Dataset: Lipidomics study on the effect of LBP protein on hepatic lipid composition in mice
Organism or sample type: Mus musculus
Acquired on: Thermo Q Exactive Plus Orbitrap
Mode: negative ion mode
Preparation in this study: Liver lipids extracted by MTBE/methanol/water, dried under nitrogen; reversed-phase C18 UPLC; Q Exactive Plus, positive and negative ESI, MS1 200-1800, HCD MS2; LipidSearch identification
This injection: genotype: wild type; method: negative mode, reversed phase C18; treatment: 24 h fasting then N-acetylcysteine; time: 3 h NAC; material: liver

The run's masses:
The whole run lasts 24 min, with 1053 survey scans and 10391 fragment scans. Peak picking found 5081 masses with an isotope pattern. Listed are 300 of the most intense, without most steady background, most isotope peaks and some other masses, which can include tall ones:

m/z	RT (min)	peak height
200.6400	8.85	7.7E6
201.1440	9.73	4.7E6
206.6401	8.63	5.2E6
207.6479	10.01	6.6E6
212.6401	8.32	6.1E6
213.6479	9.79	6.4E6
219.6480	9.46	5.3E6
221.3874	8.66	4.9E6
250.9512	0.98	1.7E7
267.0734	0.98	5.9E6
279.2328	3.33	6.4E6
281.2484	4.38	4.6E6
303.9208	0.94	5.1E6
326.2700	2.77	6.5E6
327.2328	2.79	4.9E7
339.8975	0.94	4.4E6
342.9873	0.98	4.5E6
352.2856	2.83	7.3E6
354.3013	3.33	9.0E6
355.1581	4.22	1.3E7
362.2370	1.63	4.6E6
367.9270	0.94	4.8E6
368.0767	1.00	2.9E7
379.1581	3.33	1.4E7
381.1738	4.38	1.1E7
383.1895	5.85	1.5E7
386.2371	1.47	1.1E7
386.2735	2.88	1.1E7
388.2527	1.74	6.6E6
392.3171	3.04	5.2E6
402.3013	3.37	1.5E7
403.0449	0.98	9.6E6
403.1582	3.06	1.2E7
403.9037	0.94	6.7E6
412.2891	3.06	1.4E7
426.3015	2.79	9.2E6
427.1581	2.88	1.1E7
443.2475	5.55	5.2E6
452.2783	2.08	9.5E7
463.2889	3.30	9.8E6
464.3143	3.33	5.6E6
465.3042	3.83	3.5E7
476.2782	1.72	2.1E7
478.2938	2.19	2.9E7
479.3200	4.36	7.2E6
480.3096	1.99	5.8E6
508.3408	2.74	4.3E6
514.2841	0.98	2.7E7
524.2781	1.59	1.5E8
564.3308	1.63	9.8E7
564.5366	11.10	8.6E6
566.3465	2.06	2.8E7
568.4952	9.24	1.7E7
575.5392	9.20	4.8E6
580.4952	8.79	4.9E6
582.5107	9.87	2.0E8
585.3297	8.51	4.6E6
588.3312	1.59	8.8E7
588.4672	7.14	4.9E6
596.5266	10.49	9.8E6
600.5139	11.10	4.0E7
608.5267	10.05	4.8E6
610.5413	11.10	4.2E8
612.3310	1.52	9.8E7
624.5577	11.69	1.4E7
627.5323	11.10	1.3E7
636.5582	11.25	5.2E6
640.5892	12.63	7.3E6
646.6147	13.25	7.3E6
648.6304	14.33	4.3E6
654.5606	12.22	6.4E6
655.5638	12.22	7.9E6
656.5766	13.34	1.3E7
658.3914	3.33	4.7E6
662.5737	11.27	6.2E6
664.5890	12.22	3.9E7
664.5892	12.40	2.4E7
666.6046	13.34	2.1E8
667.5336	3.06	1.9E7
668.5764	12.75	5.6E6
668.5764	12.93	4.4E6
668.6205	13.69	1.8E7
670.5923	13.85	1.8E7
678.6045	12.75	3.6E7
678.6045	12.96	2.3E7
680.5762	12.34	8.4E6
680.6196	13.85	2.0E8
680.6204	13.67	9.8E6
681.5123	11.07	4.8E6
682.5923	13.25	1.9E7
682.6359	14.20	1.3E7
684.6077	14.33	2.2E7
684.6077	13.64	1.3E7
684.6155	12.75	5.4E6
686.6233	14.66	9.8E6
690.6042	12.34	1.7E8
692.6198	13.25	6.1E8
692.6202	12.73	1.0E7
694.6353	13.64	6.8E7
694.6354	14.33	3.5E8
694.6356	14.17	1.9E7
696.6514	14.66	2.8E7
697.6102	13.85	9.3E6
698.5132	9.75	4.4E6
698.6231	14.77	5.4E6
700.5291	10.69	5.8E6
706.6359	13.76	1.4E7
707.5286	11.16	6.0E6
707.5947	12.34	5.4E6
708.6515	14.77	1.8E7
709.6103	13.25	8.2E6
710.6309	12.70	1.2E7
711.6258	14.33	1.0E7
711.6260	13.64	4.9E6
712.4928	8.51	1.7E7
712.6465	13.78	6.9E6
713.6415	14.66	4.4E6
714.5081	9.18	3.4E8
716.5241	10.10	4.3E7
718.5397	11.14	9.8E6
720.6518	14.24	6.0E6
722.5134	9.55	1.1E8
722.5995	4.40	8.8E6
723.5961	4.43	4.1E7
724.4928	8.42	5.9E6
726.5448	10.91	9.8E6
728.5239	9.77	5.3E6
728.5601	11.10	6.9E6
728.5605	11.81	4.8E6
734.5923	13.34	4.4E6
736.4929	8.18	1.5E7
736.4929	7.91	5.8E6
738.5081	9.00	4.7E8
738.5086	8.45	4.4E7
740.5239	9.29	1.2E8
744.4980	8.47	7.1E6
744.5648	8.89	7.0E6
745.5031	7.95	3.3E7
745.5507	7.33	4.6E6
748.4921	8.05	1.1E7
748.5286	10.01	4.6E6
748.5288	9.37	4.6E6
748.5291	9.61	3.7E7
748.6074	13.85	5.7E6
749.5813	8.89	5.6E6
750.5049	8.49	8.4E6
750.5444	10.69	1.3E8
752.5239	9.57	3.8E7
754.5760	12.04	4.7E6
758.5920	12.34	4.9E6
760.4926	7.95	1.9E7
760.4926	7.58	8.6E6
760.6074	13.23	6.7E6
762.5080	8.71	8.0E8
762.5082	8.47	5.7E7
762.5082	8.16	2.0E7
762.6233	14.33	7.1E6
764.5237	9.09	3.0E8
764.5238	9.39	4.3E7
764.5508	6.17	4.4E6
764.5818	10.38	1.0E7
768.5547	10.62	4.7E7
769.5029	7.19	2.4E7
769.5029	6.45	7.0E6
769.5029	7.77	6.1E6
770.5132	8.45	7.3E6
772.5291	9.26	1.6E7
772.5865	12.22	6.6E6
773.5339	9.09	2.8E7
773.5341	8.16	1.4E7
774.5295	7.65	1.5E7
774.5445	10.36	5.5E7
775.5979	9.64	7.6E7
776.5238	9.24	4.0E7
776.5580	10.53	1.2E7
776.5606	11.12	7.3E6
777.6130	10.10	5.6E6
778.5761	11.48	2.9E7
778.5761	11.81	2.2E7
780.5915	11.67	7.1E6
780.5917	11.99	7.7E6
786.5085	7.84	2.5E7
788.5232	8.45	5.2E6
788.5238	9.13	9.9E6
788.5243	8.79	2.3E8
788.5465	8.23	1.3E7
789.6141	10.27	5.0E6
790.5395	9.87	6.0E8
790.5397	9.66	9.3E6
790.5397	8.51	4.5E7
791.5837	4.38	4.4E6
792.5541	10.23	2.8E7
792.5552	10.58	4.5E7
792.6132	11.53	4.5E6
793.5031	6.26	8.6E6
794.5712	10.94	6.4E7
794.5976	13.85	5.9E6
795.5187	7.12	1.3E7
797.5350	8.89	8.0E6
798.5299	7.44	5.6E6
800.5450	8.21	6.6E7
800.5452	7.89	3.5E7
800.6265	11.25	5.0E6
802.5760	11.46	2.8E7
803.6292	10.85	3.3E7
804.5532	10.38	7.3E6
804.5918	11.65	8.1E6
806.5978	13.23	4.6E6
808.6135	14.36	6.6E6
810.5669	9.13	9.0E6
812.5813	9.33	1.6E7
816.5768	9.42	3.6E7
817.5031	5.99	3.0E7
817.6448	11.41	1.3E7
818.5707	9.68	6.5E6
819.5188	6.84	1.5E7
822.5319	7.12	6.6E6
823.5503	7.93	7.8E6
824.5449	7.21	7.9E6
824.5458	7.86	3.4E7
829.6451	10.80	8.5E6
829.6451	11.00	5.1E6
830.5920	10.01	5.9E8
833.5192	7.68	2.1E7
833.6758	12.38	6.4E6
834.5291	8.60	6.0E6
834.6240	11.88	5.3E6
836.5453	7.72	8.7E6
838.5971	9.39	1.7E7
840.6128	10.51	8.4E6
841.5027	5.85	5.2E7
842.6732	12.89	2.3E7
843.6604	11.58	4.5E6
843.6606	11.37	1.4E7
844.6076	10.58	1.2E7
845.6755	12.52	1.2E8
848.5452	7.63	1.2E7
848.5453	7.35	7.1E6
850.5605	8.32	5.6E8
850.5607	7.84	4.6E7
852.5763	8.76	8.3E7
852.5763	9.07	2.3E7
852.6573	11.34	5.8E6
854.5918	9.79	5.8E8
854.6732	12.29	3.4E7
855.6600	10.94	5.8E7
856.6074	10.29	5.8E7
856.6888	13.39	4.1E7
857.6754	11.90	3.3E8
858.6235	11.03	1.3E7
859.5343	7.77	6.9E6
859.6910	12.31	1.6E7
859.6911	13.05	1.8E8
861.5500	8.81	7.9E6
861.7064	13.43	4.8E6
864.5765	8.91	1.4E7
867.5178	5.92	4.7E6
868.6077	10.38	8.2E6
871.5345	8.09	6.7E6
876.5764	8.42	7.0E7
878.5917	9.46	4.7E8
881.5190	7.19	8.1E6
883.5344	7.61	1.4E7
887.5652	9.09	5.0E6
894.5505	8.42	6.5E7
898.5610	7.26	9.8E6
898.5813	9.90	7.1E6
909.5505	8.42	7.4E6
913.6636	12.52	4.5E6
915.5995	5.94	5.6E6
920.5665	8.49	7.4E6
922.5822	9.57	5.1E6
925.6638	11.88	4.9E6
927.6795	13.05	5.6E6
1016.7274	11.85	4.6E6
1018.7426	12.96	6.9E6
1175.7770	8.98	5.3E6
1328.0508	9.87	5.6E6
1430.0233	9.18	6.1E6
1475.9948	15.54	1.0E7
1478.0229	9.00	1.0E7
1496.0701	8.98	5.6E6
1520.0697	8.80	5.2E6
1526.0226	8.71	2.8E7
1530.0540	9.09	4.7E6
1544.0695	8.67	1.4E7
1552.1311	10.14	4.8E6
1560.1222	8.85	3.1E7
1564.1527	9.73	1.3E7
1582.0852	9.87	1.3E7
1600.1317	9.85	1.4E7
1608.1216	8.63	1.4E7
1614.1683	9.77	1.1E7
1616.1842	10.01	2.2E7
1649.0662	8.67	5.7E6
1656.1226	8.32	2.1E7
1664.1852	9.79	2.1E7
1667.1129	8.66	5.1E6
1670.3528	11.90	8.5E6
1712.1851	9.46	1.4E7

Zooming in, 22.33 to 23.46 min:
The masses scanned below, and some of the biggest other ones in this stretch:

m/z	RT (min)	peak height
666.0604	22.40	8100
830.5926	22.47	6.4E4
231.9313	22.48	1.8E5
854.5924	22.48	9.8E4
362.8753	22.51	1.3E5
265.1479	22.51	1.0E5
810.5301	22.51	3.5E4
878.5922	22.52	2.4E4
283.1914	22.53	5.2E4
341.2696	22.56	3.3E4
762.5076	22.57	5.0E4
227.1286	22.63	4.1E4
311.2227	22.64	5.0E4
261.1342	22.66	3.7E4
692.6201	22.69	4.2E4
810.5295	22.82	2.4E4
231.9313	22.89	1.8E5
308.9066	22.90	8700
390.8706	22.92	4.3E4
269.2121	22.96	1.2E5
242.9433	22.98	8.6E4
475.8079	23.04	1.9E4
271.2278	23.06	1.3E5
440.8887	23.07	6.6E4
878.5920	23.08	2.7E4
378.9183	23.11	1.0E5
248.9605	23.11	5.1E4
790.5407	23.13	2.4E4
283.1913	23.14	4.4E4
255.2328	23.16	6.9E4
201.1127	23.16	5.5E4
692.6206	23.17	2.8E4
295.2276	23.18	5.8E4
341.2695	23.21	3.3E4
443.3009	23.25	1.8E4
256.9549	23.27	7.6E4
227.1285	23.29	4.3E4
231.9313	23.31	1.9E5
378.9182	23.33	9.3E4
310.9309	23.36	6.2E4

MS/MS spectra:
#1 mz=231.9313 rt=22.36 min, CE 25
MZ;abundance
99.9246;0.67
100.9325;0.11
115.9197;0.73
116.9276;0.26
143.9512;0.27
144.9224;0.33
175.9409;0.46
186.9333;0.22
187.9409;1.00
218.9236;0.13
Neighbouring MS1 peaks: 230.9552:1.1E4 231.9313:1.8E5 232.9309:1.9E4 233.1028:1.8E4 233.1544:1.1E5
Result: Reads as inorganic or metal-containing ion. Estimated probability 0.80.

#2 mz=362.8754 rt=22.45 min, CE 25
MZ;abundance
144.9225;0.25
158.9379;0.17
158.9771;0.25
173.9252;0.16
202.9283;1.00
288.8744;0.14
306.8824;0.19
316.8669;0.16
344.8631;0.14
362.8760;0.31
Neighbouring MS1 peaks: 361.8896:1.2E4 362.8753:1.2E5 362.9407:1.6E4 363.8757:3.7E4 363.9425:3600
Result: Reads as inorganic or metal-containing ion. Estimated probability 0.80.

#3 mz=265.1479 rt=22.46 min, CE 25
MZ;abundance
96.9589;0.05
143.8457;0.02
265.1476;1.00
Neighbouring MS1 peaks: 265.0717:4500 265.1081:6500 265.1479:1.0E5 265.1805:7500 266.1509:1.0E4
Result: Ion formula probably C12H25O4S-. This scan alone may not settle the call.

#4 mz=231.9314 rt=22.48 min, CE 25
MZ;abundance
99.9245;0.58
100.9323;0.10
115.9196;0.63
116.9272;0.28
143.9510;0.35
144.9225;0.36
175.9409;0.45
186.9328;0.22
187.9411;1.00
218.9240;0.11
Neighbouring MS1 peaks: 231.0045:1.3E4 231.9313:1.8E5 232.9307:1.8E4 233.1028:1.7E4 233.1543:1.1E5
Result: Reads as inorganic or metal-containing ion. Estimated probability 0.80.

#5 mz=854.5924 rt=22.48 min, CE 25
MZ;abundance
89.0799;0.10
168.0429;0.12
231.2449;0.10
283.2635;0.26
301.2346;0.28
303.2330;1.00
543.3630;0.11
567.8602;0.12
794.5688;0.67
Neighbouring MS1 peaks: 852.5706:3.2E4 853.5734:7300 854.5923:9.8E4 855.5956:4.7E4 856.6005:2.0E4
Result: Fragments are those of a phosphatidylcholine. Mass fits PC 18:0_20:4, C46H84NO8P, as [M+HCOO]-.
Peak assignments: 794.5688 = C45H81NO8P-; 303.2330 = C20H31O2-; 283.2635 = C18H35O2-; 168.0429 = C4H11NO4P-

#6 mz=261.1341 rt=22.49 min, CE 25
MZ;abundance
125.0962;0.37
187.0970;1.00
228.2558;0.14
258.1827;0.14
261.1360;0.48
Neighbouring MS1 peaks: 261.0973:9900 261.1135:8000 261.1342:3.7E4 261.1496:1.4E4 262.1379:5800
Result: Ion formula probably C12H21O6-. This scan alone may not settle the call. Estimated probability 0.88.
Peak assignments: 261.1360 = precursor; 187.0970 = C9H15O4-; 125.0962 = C8H13O-

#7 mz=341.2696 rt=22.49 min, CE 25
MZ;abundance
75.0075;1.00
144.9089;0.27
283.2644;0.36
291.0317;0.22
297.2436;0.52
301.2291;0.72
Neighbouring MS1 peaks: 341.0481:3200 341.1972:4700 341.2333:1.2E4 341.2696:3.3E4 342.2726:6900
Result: Ion formula probably C20H37O4-. This scan alone may not settle the call.

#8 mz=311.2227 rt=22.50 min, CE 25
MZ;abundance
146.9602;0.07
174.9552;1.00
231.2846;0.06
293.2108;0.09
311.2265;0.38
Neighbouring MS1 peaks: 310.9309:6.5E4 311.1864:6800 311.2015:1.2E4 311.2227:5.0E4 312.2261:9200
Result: Ion formula probably C18H31O4-. Much of the strong signal is not assigned to this ion. The spectrum may be mixed.

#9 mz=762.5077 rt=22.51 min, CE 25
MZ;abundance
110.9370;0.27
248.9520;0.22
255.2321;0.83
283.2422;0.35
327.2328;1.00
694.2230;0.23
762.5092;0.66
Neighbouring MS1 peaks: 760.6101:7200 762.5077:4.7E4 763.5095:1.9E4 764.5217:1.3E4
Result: Likely the lipid PE 38:6 (C43H74NO8P, [M-H]-). Estimated probability 0.86.
Peak assignments: 762.5092 = precursor; 327.2328 = C22H31O2-; 283.2422 = C21H31-; 255.2321 = C16H31O2-

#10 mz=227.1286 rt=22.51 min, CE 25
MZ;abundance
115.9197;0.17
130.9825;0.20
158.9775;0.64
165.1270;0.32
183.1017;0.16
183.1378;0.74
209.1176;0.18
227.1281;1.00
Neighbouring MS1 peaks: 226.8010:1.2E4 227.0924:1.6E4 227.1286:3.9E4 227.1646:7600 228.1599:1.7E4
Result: Mass differences fit CO2 to 183.1378. The spectrum may be mixed.

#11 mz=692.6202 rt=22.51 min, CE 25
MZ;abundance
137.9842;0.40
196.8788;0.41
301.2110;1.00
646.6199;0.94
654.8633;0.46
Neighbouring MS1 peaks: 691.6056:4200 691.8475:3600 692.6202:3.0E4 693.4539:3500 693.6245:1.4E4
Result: Ion formula probably C43H82NO5-. Much of the strong signal is not assigned to this ion.

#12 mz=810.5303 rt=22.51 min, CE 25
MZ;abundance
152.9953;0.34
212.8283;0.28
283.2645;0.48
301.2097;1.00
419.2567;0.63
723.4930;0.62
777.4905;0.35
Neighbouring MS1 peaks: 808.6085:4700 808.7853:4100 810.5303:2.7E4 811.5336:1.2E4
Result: Composition C44H77NO10P-; not identified further. Estimated probability 0.99. Likely class: Glycerophospholipids.
Peak assignments: 419.2567 = C21H40O6P-; 283.2645 = C18H35O2-; 152.9953 = C3H6O5P-

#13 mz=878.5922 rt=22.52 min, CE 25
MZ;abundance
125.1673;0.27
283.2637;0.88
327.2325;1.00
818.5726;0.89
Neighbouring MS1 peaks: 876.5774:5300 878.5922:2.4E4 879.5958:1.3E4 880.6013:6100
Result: Likely the lipid PC 40:6 (C48H84NO8P, [M+HCOO]-). Estimated probability 0.81.
Peak assignments: 327.2325 = C22H31O2-; 283.2637 = C18H35O2-

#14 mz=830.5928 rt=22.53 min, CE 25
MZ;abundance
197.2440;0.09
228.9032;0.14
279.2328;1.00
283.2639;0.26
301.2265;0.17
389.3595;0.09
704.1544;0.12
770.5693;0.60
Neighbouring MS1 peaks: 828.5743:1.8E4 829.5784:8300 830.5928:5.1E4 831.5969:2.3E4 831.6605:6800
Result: Lipid: PC 18:0_18:2 (C44H84NO8P, [M+HCOO]-). Double-bond positions are not determined.
Peak assignments: 770.5693 = C43H81NO8P-; 283.2639 = C18H35O2-; 279.2328 = C18H31O2-

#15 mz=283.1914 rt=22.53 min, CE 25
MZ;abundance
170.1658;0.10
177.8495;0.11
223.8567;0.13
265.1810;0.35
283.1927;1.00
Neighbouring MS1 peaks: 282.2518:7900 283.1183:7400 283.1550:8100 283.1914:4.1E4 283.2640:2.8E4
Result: Composition C16H27O4-; not identified further. Estimated probability 0.92.
Peak assignments: 283.1927 = precursor; 265.1810 = C16H25O3-

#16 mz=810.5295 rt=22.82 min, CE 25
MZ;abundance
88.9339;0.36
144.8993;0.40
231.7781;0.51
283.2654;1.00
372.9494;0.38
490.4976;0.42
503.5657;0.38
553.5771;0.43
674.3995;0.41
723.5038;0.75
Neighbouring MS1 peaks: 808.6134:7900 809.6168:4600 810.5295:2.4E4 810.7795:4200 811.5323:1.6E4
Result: Ion formula probably C44H77NO10P-.

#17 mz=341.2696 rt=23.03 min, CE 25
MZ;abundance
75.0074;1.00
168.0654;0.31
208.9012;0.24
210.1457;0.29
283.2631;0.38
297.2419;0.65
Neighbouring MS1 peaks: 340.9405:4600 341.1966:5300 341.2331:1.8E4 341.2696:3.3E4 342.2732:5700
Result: Ion formula probably C20H37O4-. This scan alone may not settle the call.

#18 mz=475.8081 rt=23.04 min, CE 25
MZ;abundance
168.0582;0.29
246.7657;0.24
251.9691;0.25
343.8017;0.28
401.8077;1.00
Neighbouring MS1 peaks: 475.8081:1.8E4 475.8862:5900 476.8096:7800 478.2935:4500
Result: Reads as inorganic or metal-containing ion. Estimated probability 0.65.

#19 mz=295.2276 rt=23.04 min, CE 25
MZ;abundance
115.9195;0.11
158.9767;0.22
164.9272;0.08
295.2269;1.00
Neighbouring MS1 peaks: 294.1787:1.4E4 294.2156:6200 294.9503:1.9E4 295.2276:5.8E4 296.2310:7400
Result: Reads as inorganic or metal-containing ion. This scan alone may not settle the call. Estimated probability 0.78.

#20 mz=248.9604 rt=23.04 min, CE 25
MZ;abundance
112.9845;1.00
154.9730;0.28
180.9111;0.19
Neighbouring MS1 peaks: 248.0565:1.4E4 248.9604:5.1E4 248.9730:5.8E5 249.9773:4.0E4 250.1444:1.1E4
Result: Reads as inorganic or metal-containing ion. Estimated probability 0.80. The spectrum may be mixed.

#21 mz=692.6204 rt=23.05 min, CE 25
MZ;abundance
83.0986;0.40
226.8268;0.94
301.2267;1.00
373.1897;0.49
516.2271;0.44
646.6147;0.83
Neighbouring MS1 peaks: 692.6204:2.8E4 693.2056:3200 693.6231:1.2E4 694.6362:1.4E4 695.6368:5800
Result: Ion formula probably C43H82NO5-.

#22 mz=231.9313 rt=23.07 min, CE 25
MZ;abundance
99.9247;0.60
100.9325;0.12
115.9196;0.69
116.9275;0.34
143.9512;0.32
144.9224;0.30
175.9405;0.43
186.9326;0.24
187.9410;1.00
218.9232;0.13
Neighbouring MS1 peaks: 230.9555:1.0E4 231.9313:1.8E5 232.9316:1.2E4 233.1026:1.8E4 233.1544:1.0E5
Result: Reads as inorganic or metal-containing ion. Estimated probability 0.80.

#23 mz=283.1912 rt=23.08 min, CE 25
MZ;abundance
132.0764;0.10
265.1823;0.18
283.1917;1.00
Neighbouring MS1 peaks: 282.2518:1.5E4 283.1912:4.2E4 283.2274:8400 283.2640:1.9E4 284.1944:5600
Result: Ion formula probably C16H27O4-. This scan alone may not settle the call.

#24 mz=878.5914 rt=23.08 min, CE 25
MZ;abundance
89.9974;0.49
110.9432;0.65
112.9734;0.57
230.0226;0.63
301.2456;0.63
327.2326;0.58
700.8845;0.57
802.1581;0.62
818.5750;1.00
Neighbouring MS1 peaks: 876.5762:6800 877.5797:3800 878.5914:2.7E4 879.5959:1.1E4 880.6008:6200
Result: Ion formula probably C49H85NO10P-. This scan alone may not settle the call. Much of the strong signal is not assigned to this ion.

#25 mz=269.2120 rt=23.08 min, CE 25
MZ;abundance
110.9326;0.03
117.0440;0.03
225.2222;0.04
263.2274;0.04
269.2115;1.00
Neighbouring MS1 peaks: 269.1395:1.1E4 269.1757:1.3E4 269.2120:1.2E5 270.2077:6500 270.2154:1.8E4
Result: Ion formula probably C16H29O3-.

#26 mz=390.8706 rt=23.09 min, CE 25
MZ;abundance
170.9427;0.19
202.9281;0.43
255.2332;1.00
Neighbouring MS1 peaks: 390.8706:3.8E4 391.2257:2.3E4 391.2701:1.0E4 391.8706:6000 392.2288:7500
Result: Reads as inorganic or metal-containing ion. This scan alone may not settle the call. Estimated probability 0.78.

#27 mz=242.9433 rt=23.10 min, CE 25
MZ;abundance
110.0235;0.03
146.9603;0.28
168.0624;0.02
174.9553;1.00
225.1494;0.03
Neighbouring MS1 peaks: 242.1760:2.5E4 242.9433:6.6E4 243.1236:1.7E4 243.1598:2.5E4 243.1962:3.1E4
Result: Reads as inorganic or metal-containing ion. This scan alone may not settle the call. Estimated probability 0.78. The spectrum may be mixed.

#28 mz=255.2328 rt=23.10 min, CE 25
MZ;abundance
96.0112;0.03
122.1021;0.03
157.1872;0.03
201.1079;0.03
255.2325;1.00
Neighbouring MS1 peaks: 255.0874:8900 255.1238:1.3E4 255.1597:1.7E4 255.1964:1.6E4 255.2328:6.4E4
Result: Ion formula probably C16H31O2-. May be an in-source fragment.

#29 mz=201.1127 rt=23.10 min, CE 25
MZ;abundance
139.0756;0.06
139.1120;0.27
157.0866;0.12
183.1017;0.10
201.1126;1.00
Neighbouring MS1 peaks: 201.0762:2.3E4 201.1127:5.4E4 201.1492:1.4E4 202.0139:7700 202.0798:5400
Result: Likely formula C10H18O4 ([M-H]-, ion C10H17O4-). Estimated probability 0.76.
Peak assignments: 201.1126 = precursor; 183.1017 = C10H15O3-; 157.0866 = C8H13O3-; 139.1120 = C9H15O-; 139.0756 = C8H11O2-

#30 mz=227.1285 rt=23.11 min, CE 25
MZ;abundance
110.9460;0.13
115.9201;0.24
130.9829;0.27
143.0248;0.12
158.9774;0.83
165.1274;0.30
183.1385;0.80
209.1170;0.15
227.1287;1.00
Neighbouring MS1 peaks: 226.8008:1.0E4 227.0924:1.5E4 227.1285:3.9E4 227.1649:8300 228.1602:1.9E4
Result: Composition C12H19O4-; not identified further. This scan alone may not settle the call. The spectrum may be mixed.

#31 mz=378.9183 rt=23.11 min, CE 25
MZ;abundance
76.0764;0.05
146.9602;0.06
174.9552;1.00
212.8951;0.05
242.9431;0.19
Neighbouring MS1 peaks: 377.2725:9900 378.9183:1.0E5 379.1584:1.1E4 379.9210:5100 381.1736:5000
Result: Reads as inorganic or metal-containing ion. Estimated probability 0.80.

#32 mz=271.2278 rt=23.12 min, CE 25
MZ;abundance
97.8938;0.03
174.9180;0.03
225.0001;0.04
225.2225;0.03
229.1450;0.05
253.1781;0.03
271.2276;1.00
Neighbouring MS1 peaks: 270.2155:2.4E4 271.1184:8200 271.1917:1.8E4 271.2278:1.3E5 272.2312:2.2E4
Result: Ion formula probably C16H31O3-.

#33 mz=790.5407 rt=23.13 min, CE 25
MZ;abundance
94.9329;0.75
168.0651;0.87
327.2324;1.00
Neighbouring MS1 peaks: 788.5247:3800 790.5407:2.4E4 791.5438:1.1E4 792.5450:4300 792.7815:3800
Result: Ion formula probably C45H77NO8P-. This scan alone may not settle the call.

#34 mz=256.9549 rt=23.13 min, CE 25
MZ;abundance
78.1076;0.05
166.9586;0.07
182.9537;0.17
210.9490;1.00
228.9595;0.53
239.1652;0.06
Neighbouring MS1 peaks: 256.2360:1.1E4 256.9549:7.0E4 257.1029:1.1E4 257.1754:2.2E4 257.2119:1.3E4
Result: Reads as inorganic or metal-containing ion. Estimated probability 0.80.

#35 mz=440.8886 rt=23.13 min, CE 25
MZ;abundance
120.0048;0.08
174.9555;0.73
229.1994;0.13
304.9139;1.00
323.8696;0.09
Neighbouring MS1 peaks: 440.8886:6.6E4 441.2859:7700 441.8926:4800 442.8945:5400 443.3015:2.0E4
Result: Reads as inorganic or metal-containing ion. Estimated probability 0.65.

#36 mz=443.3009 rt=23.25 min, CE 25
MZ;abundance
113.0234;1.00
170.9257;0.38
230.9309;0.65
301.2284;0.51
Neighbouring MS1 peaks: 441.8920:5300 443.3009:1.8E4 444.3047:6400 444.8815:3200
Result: Ion formula probably C24H43O7-. This scan alone may not settle the call. Much of the strong signal is not assigned to this ion.

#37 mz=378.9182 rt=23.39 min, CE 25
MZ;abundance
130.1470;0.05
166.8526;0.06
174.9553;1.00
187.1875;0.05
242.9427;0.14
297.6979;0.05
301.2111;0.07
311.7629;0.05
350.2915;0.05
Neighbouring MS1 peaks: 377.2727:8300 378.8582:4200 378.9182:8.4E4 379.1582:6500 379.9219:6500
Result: Reads as inorganic or metal-containing ion. Estimated probability 0.65.

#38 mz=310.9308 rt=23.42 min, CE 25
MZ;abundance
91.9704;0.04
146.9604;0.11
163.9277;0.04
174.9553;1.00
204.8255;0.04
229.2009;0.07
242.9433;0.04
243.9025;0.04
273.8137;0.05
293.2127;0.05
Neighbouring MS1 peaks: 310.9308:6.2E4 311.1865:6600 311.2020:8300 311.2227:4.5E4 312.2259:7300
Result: Reads as inorganic or metal-containing ion. Estimated probability 0.80. The spectrum may be mixed.

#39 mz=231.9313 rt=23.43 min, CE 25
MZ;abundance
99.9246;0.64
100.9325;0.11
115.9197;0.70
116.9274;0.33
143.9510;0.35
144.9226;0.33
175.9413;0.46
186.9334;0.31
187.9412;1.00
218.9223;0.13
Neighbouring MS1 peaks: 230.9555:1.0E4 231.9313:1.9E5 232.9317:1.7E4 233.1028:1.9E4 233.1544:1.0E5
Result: Reads as inorganic or metal-containing ion. Estimated probability 0.80.

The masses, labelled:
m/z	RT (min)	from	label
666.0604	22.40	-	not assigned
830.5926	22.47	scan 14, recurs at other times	PC 18:0_18:2, C44H84NO8P [M+HCOO]- (perhaps background, or a peak's tail)
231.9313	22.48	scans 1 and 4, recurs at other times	probably an inorganic or metal-containing ion (perhaps background, or a peak's tail)
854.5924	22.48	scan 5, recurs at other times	PC 18:0_20:4, C46H84NO8P [M+HCOO]- (perhaps background, or a peak's tail)
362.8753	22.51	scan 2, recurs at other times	probably an inorganic or metal-containing ion (perhaps background, or a peak's tail)
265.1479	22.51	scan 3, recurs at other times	tentatively C12H25O4S- (perhaps background, or a peak's tail)
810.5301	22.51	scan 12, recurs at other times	C44H77NO10P- (perhaps background, or a peak's tail)
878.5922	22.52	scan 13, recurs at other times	likely PC 40:6, C48H84NO8P [M+HCOO]- (perhaps background, or a peak's tail)
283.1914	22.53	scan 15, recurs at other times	C16H27O4- (perhaps background, or a peak's tail)
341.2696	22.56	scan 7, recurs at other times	tentatively C20H37O4- (perhaps background, or a peak's tail)
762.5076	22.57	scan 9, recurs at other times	likely PE 38:6, C43H74NO8P [M-H]- (perhaps background, or a peak's tail)
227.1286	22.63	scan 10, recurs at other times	not assigned (perhaps background, or a peak's tail)
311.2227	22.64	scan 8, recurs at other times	tentatively C18H31O4- (the spectrum may be mixed) (perhaps background, or a peak's tail)
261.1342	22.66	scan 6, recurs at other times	tentatively C12H21O6- (perhaps background, or a peak's tail)
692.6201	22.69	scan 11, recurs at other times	tentatively C43H82NO5- (the spectrum may be mixed) (perhaps background, or a peak's tail)
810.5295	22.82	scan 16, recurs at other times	tentatively C44H77NO10P- (perhaps background, or a peak's tail)
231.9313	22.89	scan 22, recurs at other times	probably an inorganic or metal-containing ion (perhaps background, or a peak's tail)
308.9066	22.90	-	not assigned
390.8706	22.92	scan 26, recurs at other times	probably an inorganic or metal-containing ion (perhaps background, or a peak's tail)
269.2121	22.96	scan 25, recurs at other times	tentatively C16H29O3- (perhaps background, or a peak's tail)
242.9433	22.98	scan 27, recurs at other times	probably an inorganic or metal-containing ion (perhaps background, or a peak's tail)
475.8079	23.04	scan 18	probably an inorganic or metal-containing ion
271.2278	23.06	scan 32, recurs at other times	tentatively C16H31O3- (perhaps background, or a peak's tail)
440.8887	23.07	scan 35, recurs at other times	probably an inorganic or metal-containing ion (perhaps background, or a peak's tail)
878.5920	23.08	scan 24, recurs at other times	tentatively C49H85NO10P- (the spectrum may be mixed) (perhaps background, or a peak's tail)
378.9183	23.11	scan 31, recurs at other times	probably an inorganic or metal-containing ion (perhaps background, or a peak's tail)
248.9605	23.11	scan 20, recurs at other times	probably an inorganic or metal-containing ion (perhaps background, or a peak's tail)
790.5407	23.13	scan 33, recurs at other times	tentatively C45H77NO8P- (perhaps background, or a peak's tail)
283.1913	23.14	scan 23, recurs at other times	tentatively C16H27O4- (perhaps background, or a peak's tail)
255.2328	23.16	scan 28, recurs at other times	tentatively C16H31O2- (perhaps background, or a peak's tail)
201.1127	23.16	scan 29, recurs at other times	probably C10H18O4 [M-H]- (perhaps background, or a peak's tail)
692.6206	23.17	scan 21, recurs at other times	tentatively C43H82NO5- (perhaps background, or a peak's tail)
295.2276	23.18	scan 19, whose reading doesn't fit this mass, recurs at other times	not assigned (perhaps background, or a peak's tail)
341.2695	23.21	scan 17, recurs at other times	tentatively C20H37O4- (perhaps background, or a peak's tail)
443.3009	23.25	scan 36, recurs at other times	tentatively C24H43O7- (the spectrum may be mixed) (perhaps background, or a peak's tail)
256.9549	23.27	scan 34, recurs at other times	probably an inorganic or metal-containing ion (perhaps background, or a peak's tail)
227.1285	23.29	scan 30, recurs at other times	probably C12H19O4- (the spectrum may be mixed) (perhaps background, or a peak's tail)
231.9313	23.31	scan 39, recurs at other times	probably an inorganic or metal-containing ion (perhaps background, or a peak's tail)
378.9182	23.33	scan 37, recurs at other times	probably an inorganic or metal-containing ion (perhaps background, or a peak's tail)
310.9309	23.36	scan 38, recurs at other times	probably an inorganic or metal-containing ion (perhaps background, or a peak's tail)